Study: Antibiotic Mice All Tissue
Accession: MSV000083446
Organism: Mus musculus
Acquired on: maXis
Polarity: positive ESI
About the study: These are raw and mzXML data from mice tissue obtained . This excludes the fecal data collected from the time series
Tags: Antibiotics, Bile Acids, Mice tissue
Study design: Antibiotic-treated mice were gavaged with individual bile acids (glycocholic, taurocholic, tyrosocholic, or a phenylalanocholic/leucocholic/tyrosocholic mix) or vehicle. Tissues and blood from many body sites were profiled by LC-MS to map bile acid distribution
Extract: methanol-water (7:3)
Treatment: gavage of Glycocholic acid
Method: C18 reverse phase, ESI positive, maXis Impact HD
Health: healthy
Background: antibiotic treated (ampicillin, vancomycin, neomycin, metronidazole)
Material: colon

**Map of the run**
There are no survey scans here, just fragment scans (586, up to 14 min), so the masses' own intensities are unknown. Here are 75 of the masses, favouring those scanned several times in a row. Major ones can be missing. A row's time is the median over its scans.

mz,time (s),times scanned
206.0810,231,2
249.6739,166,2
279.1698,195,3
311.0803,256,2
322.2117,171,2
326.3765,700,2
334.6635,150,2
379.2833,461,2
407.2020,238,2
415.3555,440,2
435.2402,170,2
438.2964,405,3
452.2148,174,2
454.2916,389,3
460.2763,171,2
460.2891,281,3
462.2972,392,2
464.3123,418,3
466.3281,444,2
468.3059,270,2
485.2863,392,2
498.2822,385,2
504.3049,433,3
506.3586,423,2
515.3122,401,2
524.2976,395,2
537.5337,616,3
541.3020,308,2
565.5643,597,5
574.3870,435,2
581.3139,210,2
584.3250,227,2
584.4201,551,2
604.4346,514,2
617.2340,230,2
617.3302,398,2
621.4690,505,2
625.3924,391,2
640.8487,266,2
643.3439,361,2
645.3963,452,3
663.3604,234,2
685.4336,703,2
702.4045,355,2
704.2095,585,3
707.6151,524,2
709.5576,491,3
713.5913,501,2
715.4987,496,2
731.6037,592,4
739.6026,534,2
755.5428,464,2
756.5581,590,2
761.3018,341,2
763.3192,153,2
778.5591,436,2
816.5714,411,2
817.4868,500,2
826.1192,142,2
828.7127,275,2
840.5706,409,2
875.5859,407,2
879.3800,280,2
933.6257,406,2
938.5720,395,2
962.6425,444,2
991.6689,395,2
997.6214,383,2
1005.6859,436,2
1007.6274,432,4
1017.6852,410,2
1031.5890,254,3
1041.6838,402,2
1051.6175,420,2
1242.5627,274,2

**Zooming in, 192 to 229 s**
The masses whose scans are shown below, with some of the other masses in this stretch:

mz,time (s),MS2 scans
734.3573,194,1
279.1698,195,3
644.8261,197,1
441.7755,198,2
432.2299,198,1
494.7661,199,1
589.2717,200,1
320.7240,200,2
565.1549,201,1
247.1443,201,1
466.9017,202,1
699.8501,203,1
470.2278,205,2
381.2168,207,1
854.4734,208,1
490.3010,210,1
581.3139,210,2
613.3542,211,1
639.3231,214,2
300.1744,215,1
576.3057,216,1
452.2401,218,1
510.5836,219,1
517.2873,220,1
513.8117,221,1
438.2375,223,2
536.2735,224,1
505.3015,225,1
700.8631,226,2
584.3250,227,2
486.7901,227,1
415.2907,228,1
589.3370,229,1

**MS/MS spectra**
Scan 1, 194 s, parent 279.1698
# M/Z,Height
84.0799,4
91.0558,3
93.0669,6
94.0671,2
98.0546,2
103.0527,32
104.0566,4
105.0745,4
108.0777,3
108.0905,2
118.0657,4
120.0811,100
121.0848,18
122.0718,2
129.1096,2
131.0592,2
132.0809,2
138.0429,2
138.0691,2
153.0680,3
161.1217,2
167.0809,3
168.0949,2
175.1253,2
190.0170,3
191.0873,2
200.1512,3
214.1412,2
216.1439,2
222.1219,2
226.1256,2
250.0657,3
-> C15H23N2O3+; most likely C15H22N2O3 as [M+H]+. No structure assigned. This scan alone may not settle the call.
Annotated peaks: 120.0811 = C8H10N+

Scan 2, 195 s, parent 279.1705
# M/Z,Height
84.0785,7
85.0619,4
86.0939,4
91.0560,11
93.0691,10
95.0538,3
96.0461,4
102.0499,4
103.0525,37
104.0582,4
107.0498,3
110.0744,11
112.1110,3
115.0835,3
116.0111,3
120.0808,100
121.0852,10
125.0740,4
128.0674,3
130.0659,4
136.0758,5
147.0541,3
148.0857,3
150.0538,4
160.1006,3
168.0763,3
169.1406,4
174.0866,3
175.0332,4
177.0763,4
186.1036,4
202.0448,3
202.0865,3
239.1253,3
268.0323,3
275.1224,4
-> C15H23N2O3+; most likely C15H22N2O3 as [M+H]+. No structure assigned. This scan alone may not settle the call.
Annotated peaks: 136.0758 = C8H10NO+; 120.0808 = C8H10N+; 93.0691 = C7H9+

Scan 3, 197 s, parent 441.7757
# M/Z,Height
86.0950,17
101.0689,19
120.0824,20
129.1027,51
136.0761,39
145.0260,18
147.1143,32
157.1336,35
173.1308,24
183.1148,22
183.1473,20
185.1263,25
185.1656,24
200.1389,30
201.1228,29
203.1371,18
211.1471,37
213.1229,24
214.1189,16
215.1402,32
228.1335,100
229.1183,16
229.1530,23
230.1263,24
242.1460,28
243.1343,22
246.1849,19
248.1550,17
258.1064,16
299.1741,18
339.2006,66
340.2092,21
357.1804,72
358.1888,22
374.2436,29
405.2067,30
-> By mass alone: 157.1336 C8H17N2O+.

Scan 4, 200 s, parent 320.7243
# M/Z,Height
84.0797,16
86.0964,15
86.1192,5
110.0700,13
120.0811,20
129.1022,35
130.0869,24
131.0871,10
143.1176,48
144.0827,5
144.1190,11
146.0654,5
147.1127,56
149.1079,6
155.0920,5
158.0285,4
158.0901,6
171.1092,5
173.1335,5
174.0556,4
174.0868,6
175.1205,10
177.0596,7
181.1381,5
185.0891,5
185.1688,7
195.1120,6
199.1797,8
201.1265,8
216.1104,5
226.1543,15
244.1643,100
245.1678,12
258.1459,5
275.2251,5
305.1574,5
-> By mass alone: 120.0811 C8H10N+, 86.0964 C5H12N+, 84.0797 C5H10N+.

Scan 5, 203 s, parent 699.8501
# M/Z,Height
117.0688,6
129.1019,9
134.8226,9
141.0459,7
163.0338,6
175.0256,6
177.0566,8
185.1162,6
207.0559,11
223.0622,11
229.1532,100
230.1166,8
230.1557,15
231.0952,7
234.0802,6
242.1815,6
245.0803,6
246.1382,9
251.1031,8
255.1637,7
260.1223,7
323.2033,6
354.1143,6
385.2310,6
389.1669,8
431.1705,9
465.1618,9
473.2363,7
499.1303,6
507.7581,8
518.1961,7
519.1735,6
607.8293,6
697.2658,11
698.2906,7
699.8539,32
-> By mass alone: 129.1019 C6H13N2O+, 117.0688 C9H9+.

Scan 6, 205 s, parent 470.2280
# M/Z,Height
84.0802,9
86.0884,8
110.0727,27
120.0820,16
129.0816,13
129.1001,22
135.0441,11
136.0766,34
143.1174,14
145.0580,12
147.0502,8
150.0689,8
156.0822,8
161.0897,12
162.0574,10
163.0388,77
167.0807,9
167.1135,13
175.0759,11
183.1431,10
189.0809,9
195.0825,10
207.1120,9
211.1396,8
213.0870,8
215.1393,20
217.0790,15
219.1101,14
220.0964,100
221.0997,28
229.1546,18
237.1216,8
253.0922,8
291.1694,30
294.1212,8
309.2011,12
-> [M+H]+ of C25H31N3O6; a weak lead is Di-caffeoyl-spermidine, O=C(C=Cc1ccc(O)c(O)c1)NCCCCNCCCNC(=O)C=Cc1ccc(O)c(O)c1 or something close to it.
Candidates for C25H31N3O6 [M+H]+, with the chance of each: Di-caffeoyl-spermidine, O=C(C=Cc1ccc(O)c(O)c1)NCCCCNCCCNC(=O)C=Cc1ccc(O)c(O)c1 0.08; NCCCCN(CCCNC(=O)C=Cc1ccc(O)c(O)c1)C(=O)C=Cc1ccc(O)c(O)c1 0.06; COc1cc2c(cc1OC)CN(C(=O)NC(C(=O)NCc1ccc3c(c1)OCO3)C(C)C)CC2 0.04; NCCCCNCCCN(C(=O)C=Cc1ccc(O)c(O)c1)C(=O)C=Cc1ccc(O)c(O)c1 0.04; COc1cc2c(cc1OC)CN(C(=O)NC(C(=O)Nc1ccc3c(c1)OCCO3)C(C)C)CC2 0.03; something else 0.75
Annotated peaks: 294.1212 = C17H16N3O2+; 291.1694 = C16H23N2O3+; 237.1216 = C12H17N2O3+; 229.1546 = C11H21N2O3+; 220.0964 = C12H14NO3+; 215.1393 = C10H19N2O3+; 213.0870 = C9H13N2O4+; 207.1120 = C11H15N2O2+; 167.0807 = C8H11N2O2+; 163.0388 = C9H7O3+; 143.1174 = C7H15N2O+; 135.0441 = C8H7O2+; 84.0802 = C5H10N+

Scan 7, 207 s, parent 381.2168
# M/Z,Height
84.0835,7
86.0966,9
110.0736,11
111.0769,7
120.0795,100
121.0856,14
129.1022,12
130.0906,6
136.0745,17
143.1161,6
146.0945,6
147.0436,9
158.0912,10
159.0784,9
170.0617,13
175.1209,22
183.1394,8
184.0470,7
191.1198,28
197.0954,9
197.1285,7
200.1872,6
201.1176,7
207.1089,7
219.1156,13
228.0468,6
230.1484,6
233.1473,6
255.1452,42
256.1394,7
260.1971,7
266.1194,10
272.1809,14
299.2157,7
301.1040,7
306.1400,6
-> By mass alone: 158.0912 C6H12N3O2+, 129.1022 C6H13N2O+, 86.0966 C5H12N+.

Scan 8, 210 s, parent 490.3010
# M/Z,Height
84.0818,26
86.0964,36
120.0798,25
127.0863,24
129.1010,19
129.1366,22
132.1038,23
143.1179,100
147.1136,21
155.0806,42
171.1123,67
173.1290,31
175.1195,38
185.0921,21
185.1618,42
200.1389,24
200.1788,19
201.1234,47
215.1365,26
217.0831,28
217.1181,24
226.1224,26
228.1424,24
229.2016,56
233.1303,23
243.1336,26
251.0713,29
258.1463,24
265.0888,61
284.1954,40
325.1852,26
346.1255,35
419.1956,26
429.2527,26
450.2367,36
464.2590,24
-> By mass alone: 171.1123 C8H15N2O2+, 143.1179 C7H15N2O+, 127.0863 C6H11N2O+, 120.0798 C8H10N+, 86.0964 C5H12N+.

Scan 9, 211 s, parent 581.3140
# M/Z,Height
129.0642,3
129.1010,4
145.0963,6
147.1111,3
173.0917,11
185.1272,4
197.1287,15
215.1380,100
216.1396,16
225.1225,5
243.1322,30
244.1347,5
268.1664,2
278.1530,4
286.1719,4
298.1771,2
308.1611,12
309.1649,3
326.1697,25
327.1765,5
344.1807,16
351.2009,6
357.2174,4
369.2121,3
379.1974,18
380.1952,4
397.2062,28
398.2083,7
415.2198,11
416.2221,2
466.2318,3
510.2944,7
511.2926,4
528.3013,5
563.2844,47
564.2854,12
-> Formula candidates: C28H45N4O9+ 0.18. By mass alone: 173.0917 C7H13N2O3+, 145.0963 C6H13N2O2+.

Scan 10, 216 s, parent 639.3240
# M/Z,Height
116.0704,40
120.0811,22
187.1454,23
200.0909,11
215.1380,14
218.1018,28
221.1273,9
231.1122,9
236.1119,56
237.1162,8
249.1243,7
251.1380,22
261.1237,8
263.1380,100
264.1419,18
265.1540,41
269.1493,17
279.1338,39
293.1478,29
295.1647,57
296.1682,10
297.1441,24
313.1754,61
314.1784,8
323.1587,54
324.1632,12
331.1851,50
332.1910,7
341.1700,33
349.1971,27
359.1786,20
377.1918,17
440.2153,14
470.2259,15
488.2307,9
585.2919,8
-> Tentative composition C30H47N4O11+.
Candidates for C30H46N4O11 [M+H]+, with the chance of each: CC(C)CC(NC(=O)C(NCC(=O)C(O)C(O)C(O)CO)C(C)O)C(=O)NC(Cc1ccccc1)C(=O)N1CCCC1C(=O)O (in silico) 0.14; something else 0.86
Annotated peaks: 585.2919 = C30H41N4O8+ (3 H2O lost); 470.2259 = C22H34N2O9+•; 440.2153 = C21H32N2O8+•; 377.1918 = C16H29N2O8+; 359.1786 = C16H27N2O7+; 349.1971 = C15H29N2O7+; 341.1700 = C16H25N2O6+; 331.1851 = C15H27N2O6+; 323.1587 = C16H23N2O5+; 313.1754 = C15H25N2O5+; 297.1441 = C14H21N2O5+; 295.1647 = C15H23N2O4+; 293.1478 = C15H21N2O4+; 279.1338 = C14H19N2O4+; 269.1493 = C13H21N2O4+; 265.1540 = C14H21N2O3+; 263.1380 = C14H19N2O3+; 261.1237 = C14H17N2O3+; 251.1380 = C13H19N2O3+; 236.1119 = C9H18NO6+; 231.1122 = C13H15N2O2+; 221.1273 = C12H17N2O2+; 218.1018 = C9H16NO5+; 215.1380 = C10H19N2O3+; 200.0909 = C9H14NO4+; 120.0811 = C8H10N+; 116.0704 = C5H10NO2+

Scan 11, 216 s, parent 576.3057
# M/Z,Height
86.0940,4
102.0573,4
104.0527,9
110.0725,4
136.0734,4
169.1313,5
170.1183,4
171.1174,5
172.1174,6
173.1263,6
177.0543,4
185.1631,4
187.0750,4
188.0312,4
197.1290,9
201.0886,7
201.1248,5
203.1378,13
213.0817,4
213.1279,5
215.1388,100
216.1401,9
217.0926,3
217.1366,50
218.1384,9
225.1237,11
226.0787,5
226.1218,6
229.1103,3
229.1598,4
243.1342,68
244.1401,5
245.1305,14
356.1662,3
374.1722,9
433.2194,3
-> C25H46N5O8S+; most likely C25H45N5O8S as [M+H]+. No structure assigned. Class: Carboxylic acids and derivatives.
Annotated peaks: 374.1722 = C16H28N3O5S+; 243.1342 = C11H19N2O4+; 225.1237 = C11H17N2O3+; 217.1366 = C10H21N2OS+; 215.1388 = C10H19N2O3+; 203.1378 = C9H19N2O3+; 187.0750 = C12H11O2+; 177.0543 = C10H9O3+; 104.0527 = C4H10NS+

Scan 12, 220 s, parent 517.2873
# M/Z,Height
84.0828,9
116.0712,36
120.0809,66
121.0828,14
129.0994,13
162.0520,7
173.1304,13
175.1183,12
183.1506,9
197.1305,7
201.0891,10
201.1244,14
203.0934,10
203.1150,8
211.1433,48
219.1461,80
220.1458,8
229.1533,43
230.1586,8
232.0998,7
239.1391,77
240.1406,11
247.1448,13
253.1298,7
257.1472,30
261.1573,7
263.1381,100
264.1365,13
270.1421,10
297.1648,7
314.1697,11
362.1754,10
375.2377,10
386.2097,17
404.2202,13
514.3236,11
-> Formula candidates: C26H42N2NaO7+ 0.09. By mass alone: 120.0809 C8H10N+.

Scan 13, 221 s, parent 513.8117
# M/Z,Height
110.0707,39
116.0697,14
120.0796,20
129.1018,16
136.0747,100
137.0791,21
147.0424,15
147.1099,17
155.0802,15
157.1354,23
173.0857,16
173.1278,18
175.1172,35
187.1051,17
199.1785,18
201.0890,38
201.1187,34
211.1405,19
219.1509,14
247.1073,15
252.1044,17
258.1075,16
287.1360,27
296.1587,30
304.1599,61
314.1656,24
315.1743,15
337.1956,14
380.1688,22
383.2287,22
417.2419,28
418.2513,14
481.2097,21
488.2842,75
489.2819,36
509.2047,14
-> By mass alone: 129.1018 C6H13N2O+, 120.0796 C8H10N+, 116.0697 C5H10NO2+, 110.0707 C5H8N3+.

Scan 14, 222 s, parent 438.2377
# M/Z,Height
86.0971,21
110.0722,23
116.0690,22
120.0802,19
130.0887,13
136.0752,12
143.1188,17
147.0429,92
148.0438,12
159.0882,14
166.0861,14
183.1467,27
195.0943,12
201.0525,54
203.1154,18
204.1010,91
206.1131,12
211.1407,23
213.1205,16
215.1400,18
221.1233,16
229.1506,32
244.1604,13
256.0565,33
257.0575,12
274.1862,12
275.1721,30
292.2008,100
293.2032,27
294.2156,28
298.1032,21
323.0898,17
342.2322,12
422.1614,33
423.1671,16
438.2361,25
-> Tentatively Dicoumaroyl Spermidine, O=C(C=Cc1ccc(O)cc1)NCCCCNCCCNC(=O)C=Cc1ccc(O)cc1 (C25H31N3O4, [M+H]+).
Candidates for C25H31N3O4 [M+H]+, with the chance of each: Dicoumaroyl Spermidine, O=C(C=Cc1ccc(O)cc1)NCCCCNCCCNC(=O)C=Cc1ccc(O)cc1 0.53; something else 0.47
Annotated peaks: 438.2361 = precursor; 292.2008 = C16H26N3O2+; 215.1400 = C13H17N3+•; 206.1131 = C7H16N3O4+; 204.1010 = C12H14NO2+; 201.0525 = C10H7N3O2+•; 166.0861 = C9H12NO2+; 147.0429 = C9H7O2+; 136.0752 = C8H10NO+; 120.0802 = C8H10N+; 86.0971 = C5H12N+

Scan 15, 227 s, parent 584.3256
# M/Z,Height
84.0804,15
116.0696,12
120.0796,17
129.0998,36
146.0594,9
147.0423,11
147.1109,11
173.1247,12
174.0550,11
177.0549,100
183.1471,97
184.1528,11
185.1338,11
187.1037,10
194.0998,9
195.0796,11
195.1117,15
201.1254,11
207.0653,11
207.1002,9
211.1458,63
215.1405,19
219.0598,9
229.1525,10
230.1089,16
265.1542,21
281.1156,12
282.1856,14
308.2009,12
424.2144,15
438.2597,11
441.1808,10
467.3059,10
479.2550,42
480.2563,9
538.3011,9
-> By mass alone: 120.0796 C8H10N+, 116.0696 C5H10NO2+, 84.0804 C5H10N+.

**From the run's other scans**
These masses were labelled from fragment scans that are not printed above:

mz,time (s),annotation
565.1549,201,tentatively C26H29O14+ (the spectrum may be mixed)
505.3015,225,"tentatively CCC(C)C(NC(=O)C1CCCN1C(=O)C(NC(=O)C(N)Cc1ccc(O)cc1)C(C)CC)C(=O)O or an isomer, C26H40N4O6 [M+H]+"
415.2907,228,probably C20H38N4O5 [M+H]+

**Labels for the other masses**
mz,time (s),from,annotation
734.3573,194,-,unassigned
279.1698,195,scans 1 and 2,probably C15H22N2O3 [M+H]+
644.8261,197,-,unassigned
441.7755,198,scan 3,unassigned
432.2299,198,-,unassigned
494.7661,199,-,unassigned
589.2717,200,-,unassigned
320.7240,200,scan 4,unassigned
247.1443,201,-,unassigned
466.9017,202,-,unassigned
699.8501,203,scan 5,unassigned
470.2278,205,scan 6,"tentatively Di-caffeoyl-spermidine or an isomer, C25H31N3O6 [M+H]+"
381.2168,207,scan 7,unassigned
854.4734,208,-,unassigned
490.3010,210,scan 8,unassigned
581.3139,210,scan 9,unassigned
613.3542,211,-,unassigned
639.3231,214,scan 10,tentatively C30H47N4O11+
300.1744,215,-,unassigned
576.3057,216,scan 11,probably C25H45N5O8S [M+H]+
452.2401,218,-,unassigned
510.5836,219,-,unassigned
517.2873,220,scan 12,unassigned
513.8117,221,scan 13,unassigned
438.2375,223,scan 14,"tentatively Dicoumaroyl Spermidine, C25H31N3O4 [M+H]+"
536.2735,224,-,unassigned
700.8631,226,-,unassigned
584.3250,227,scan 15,unassigned
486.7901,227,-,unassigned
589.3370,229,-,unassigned